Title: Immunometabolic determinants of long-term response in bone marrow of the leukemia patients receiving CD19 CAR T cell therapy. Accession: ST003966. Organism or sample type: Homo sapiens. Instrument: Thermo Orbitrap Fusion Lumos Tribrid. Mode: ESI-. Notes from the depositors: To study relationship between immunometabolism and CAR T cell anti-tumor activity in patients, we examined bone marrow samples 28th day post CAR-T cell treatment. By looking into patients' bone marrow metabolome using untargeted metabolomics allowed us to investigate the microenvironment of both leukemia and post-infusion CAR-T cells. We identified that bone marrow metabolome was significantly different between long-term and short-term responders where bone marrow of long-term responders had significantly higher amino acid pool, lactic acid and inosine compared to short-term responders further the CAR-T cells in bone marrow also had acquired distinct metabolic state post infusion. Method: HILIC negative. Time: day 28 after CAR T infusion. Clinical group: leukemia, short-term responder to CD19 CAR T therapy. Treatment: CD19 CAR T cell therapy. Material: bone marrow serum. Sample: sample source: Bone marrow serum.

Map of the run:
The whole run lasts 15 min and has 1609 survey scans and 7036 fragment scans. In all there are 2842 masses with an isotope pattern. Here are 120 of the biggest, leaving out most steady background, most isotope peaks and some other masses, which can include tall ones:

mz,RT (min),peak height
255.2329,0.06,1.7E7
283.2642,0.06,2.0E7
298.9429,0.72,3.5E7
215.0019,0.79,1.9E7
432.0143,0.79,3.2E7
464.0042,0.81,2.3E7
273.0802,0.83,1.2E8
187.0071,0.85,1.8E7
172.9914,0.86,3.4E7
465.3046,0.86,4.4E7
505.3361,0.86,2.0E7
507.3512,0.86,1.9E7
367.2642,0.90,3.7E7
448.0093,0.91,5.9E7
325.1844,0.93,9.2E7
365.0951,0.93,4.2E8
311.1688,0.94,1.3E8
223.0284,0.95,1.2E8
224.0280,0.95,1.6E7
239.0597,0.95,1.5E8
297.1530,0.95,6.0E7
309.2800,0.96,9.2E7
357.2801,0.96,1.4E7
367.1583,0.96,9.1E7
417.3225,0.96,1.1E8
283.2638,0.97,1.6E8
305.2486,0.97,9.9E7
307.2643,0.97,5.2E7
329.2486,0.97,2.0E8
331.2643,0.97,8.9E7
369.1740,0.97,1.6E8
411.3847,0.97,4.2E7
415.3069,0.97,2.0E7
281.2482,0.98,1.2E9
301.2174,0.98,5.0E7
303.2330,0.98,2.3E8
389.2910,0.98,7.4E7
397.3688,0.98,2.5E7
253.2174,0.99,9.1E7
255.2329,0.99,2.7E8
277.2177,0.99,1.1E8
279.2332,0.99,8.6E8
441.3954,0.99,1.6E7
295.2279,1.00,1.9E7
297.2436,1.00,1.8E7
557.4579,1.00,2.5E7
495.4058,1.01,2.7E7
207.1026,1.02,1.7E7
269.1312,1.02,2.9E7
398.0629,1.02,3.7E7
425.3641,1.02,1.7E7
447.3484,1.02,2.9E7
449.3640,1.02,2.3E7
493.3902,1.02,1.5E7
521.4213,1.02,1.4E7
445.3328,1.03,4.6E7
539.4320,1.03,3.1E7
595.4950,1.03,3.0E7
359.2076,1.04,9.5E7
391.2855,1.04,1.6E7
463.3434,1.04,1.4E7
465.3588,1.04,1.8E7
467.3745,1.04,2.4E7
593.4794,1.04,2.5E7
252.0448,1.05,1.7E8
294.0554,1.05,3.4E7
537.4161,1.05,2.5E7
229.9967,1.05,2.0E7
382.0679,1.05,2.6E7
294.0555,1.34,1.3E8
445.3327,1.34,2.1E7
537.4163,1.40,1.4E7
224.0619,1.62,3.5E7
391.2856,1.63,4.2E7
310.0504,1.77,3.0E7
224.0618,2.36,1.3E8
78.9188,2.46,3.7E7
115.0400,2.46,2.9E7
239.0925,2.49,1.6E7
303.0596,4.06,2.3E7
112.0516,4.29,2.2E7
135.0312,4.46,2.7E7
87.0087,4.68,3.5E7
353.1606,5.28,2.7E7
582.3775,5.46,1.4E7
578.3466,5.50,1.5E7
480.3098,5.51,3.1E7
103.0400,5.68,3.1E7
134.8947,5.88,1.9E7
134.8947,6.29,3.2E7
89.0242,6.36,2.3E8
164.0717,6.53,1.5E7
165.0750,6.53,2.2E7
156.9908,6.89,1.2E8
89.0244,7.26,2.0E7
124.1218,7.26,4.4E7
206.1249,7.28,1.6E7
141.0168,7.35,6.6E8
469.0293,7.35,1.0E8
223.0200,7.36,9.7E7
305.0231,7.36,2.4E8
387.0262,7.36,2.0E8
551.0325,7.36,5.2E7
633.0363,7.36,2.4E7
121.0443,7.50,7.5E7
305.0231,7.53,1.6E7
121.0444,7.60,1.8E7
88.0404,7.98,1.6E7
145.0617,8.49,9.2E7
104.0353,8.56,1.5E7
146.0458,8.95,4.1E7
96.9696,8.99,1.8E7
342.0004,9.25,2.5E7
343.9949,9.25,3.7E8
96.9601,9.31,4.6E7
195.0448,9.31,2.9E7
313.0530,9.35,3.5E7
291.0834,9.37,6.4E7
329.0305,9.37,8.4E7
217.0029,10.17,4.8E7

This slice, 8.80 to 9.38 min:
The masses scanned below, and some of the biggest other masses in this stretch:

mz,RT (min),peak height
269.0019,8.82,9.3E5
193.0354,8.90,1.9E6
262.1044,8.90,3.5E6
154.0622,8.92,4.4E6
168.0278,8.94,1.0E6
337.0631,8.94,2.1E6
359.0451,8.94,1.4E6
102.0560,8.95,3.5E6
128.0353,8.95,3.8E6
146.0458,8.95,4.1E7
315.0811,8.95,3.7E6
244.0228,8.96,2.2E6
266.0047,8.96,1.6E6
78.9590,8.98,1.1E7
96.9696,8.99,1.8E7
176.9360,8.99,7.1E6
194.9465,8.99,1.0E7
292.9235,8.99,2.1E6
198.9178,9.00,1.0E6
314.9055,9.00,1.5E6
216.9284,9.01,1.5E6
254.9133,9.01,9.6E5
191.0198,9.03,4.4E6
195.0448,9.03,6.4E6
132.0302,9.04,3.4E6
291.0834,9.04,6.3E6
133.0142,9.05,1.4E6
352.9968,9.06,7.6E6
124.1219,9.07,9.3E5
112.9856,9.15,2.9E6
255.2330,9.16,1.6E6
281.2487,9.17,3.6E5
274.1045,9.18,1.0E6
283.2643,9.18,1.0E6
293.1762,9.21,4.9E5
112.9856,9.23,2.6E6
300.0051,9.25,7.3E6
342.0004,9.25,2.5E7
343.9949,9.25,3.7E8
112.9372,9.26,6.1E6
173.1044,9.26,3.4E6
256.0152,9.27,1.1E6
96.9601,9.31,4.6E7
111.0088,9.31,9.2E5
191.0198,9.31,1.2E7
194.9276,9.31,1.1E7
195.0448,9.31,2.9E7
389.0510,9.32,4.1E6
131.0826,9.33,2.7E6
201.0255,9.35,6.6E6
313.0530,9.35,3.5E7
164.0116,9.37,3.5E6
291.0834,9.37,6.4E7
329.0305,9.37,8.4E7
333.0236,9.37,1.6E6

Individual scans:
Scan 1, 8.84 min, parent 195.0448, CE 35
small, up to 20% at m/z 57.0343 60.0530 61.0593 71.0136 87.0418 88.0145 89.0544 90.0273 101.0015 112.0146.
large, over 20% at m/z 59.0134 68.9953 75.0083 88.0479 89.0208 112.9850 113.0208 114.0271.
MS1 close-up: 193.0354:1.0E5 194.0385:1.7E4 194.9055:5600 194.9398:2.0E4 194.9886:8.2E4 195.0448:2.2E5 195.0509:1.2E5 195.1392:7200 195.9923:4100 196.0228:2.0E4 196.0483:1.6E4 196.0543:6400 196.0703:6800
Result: By mass alone: 75.0083 C2H3O3-, 71.0136 C3H3O2-, 59.0134 C2H3O2-, 57.0343 C3H5O-. The spectrum may be mixed.

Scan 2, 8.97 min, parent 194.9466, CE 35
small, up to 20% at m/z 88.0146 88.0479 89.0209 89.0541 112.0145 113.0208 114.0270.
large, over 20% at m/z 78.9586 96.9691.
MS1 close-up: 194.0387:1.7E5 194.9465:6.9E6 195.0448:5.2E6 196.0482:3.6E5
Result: Likely inorganic or metal-containing ion.

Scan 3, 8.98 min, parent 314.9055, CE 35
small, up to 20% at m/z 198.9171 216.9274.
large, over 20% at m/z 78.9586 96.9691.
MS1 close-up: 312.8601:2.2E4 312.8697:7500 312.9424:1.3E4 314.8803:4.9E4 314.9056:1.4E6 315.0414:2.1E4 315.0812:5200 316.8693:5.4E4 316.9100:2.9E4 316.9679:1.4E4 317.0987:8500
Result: Likely inorganic or metal-containing ion.

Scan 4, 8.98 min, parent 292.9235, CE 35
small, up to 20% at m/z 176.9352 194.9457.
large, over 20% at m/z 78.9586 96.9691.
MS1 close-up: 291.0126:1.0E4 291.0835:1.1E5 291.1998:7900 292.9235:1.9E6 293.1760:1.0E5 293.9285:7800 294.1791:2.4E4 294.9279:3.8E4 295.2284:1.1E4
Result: Likely inorganic or metal-containing ion.

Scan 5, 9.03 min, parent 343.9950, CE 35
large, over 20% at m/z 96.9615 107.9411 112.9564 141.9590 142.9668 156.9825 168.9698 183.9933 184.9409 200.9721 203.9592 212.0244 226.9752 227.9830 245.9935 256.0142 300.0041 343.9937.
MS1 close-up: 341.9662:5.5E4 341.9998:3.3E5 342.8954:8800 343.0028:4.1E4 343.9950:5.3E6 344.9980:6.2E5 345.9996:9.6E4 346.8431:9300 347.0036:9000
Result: Likely inorganic or metal-containing ion.

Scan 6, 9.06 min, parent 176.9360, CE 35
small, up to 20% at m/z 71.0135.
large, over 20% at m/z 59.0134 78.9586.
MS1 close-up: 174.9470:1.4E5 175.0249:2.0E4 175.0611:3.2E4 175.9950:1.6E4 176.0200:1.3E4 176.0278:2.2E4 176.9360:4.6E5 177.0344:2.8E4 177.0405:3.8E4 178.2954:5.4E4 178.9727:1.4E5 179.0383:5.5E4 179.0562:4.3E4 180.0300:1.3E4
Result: Neutral losses: H3PO4 to 78.9586.

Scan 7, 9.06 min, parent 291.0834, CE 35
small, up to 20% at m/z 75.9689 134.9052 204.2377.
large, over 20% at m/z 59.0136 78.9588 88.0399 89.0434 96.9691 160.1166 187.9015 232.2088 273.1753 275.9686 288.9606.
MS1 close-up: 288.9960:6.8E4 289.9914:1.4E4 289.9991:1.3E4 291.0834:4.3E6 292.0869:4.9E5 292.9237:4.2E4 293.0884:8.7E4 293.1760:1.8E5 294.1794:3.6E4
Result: [M-H]- of C10H16N2O8; a weak lead is EDTA, O=C(O)CN(CCN(CC(=O)O)CC(=O)O)CC(=O)O or something close to it. Some main peaks are unassigned, so the spectrum may be mixed.

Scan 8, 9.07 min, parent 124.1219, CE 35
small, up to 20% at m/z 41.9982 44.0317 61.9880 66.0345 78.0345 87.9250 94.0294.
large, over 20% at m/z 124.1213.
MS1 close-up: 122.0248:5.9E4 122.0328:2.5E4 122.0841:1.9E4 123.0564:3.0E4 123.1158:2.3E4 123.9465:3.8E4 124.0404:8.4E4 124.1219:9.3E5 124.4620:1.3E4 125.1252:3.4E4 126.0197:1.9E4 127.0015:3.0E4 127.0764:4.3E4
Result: Not annotated.

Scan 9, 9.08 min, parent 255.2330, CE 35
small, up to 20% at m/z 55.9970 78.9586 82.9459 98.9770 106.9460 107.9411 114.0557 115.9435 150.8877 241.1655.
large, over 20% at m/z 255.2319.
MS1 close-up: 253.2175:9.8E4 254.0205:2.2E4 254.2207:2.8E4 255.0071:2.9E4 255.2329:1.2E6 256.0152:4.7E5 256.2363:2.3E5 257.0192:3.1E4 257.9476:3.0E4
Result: Best ion formula, uncertain: C16H31O2-.

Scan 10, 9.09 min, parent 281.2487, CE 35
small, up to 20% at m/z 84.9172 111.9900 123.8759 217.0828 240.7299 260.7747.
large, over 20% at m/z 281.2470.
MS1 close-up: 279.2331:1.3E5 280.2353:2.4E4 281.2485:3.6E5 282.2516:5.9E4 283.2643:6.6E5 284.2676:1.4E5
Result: Best ion formula, uncertain: C18H33O2-.

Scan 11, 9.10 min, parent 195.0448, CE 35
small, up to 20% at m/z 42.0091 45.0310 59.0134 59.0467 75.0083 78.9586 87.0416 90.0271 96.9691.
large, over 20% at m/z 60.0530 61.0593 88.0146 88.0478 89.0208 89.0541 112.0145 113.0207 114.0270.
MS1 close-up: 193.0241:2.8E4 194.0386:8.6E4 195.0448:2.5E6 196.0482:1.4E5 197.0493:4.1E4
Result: By mass alone: 75.0083 C2H3O3-, 59.0134 C2H3O2-.

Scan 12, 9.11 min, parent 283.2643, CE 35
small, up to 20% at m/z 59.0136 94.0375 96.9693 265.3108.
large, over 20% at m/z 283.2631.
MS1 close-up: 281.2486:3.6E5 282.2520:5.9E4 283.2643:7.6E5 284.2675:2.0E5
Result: Likely formula C18H36O2 ([M-H]-, ion C18H35O2-).

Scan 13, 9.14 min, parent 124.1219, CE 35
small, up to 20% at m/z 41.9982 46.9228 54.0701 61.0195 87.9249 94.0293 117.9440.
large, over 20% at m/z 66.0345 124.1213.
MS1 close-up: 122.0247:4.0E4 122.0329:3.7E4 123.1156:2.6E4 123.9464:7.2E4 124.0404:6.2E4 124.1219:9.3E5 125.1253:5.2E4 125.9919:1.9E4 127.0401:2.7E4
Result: Unassigned.

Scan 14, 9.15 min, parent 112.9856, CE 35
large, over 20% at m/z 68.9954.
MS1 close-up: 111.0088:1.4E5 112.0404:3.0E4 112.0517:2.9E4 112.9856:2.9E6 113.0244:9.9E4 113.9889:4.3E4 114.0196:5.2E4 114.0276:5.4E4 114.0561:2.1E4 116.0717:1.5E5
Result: [M-H]- of C2HF3O2; a weak lead is Trifluoroacetic acid, O=C(O)C(F)(F)F or something close to it. Class: Carboxylic acids and derivatives.
Assigned peaks: m/z 68.9954 CF3- (loss of CO2)
Structure candidates for C2HF3O2 [M-H]-, most likely first: Trifluoroacetic acid, O=C(O)C(F)(F)F 0.49; none of these 0.51

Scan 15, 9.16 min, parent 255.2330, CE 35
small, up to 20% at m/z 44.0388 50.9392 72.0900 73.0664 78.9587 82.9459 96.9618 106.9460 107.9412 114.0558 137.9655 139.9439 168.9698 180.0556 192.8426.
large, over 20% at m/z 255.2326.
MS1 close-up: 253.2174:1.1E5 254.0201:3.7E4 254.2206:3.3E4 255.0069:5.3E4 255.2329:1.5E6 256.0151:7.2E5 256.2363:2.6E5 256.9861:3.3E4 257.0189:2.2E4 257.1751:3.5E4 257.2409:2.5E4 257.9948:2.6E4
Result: Best ion formula, uncertain: C16H31O2-.

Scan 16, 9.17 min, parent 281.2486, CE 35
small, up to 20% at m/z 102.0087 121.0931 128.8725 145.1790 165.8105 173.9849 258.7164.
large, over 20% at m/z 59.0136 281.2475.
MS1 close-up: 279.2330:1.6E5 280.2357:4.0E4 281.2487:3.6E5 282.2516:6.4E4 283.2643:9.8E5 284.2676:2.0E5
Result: Best ion formula, uncertain: C18H33O2-.

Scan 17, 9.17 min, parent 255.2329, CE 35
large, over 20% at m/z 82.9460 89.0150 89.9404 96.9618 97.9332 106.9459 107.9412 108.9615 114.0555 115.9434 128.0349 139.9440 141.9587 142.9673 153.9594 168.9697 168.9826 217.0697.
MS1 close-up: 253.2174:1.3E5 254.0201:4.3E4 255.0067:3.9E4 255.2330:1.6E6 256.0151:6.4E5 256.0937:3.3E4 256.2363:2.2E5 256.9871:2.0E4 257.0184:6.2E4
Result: Likely formula C16H32O2 ([M-H]-, ion C16H31O2-). Some main peaks are unassigned, so the spectrum may be mixed.

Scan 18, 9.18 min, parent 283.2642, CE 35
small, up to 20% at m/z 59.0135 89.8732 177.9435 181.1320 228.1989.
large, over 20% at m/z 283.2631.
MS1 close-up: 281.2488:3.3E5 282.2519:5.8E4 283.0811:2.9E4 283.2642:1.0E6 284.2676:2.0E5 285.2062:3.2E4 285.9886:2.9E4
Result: Likely formula C18H36O2 ([M-H]-, ion C18H35O2-).

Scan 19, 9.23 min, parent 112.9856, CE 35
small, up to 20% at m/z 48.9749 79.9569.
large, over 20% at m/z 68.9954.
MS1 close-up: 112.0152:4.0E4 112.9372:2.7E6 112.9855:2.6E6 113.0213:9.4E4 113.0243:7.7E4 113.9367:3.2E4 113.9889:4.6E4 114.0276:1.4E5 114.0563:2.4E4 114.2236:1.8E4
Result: Likely Trifluoroacetic acid, O=C(O)C(F)(F)F (C2HF3O2, [M-H]-). Class: Carboxylic acids and derivatives. The spectrum may be mixed.
Assigned peaks: m/z 68.9954 CF3- (loss of CO2)
Structure candidates for C2HF3O2 [M-H]-, most likely first: Trifluoroacetic acid, O=C(O)C(F)(F)F 0.75; 2,2-difluoro-2-hydroxyacetyl fluoride, O=C(F)C(O)(F)F 0.04; none of these 0.21

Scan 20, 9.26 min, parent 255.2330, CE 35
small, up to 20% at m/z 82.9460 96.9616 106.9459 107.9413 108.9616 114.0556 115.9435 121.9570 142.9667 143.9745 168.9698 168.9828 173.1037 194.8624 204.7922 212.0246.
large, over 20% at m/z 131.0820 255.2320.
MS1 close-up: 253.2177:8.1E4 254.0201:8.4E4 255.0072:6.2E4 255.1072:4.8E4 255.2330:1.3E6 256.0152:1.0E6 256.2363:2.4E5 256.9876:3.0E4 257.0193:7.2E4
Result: Likely formula C16H32O2 ([M-H]-, ion C16H31O2-).

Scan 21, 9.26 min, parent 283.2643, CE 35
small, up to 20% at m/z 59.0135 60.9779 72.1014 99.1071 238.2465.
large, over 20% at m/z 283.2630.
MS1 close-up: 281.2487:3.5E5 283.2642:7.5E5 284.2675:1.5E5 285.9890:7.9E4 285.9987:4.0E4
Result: Likely formula C18H36O2 ([M-H]-, ion C18H35O2-).

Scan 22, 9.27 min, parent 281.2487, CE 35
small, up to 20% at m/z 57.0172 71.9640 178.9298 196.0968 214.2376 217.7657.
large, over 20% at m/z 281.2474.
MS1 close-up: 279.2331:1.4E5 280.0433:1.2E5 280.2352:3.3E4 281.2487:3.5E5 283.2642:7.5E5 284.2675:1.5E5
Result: Best ion formula, uncertain: C18H33O2-.

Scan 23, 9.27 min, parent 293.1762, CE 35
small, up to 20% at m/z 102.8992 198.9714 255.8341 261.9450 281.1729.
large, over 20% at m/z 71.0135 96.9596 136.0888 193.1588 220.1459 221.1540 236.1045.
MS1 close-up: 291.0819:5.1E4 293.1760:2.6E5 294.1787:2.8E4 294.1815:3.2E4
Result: [M-H]- of C17H26O4; probably CC(C)(C)C1=CC(O)(CCC(=O)O)C=C(C(C)(C)C)C1=O or a near isomer.
Assigned peaks: m/z 71.0135 C3H3O2-; m/z 136.0888 C9H12O-•; m/z 193.1588 C13H21O- (loss of C4H4O3); m/z 220.1459 C14H20O2-•; m/z 221.1540 C14H21O2- (loss of C3H4O2); m/z 236.1045 C13H16O4-•
Structure candidates for C17H26O4 [M-H]-, most likely first: CC(C)(C)C1=CC(O)(CCC(=O)O)C=C(C(C)(C)C)C1=O 0.43; none of these 0.57

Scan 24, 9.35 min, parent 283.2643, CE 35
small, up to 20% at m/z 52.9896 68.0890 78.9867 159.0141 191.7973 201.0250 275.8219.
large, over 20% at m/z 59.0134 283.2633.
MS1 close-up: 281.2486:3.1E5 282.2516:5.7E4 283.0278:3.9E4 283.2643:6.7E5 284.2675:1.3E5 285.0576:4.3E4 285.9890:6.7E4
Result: Likely formula C18H36O2 ([M-H]-, ion C18H35O2-).
Assigned peaks: m/z 59.0134 C2H3O2-; m/z 283.2633 precursor
Structure candidates for C18H36O2 [M-H]-, most likely first: Palmityl acetate, CCCCCCCCCCCCCCCCOC(C)=O 0.30; none of these 0.70

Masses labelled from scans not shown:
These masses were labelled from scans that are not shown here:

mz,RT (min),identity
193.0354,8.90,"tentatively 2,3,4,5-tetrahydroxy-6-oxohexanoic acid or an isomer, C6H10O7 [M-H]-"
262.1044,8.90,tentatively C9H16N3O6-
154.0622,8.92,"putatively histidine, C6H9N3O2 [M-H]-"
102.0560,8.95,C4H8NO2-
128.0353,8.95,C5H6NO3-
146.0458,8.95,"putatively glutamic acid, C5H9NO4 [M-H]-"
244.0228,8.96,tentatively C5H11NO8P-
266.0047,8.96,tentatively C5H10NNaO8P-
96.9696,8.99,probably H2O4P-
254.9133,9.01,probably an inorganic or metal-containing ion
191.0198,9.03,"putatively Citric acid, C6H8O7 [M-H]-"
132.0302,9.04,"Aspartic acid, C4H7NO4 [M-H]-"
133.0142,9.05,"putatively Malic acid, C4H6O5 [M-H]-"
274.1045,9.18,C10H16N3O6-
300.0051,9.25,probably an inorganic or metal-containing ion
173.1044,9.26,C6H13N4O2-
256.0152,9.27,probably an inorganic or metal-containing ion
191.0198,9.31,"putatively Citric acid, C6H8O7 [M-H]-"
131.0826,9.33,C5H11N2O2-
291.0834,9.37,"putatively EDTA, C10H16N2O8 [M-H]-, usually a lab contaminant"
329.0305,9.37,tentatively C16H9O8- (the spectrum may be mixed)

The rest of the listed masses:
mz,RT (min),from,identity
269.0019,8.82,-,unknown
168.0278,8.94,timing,probably [M+Na-2H]- of the molecule that gives 146.0458 (putatively glutamic acid)
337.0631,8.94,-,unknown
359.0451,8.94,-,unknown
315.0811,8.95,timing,probably [2M+Na-2H]- of the molecule that gives 146.0458 (putatively glutamic acid)
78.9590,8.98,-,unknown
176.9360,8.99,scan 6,unknown
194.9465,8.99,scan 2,probably an inorganic or metal-containing ion
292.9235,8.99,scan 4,probably an inorganic or metal-containing ion
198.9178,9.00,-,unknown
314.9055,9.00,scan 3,probably an inorganic or metal-containing ion
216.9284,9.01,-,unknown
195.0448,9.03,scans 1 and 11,unknown
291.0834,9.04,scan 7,"tentatively EDTA or an isomer, C10H16N2O8 [M-H]- (the spectrum may be mixed), usually a lab contaminant"
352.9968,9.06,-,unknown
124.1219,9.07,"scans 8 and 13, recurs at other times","unknown (perhaps background, or a peak's tail)"
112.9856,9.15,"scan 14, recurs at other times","tentatively Trifluoroacetic acid or an isomer, C2HF3O2 [M-H]-, usually a lab contaminant (perhaps background, or a peak's tail)"
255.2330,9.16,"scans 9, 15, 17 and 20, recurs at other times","probably C16H32O2 [M-H]- (the spectrum may be mixed) (perhaps background, or a peak's tail)"
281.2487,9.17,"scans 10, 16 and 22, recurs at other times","tentatively C18H33O2- (perhaps background, or a peak's tail)"
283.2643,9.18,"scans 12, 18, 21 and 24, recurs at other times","probably C18H36O2 [M-H]- (perhaps background, or a peak's tail)"
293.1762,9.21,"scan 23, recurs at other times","likely CC(C)(C)C1=CC(O)(CCC(=O)O)C=C(C(C)(C)C)C1=O or an isomer, C17H26O4 [M-H]-, usually a lab contaminant (perhaps background, or a peak's tail)"
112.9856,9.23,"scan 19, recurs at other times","likely Trifluoroacetic acid, C2HF3O2 [M-H]- (the spectrum may be mixed), usually a lab contaminant (perhaps background, or a peak's tail)"
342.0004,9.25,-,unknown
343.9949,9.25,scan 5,probably an inorganic or metal-containing ion
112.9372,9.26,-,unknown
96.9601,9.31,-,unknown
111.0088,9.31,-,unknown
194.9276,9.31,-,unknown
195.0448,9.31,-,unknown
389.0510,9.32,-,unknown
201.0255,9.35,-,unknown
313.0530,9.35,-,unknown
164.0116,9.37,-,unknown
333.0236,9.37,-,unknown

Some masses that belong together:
- At 8.95 min, 3 masses probably come from one molecule, putatively glutamic acid (C5H9NO4): 146.0458 [M-H]-, 168.0278 [M+Na-2H]- and 315.0811 [2M+Na-2H]-.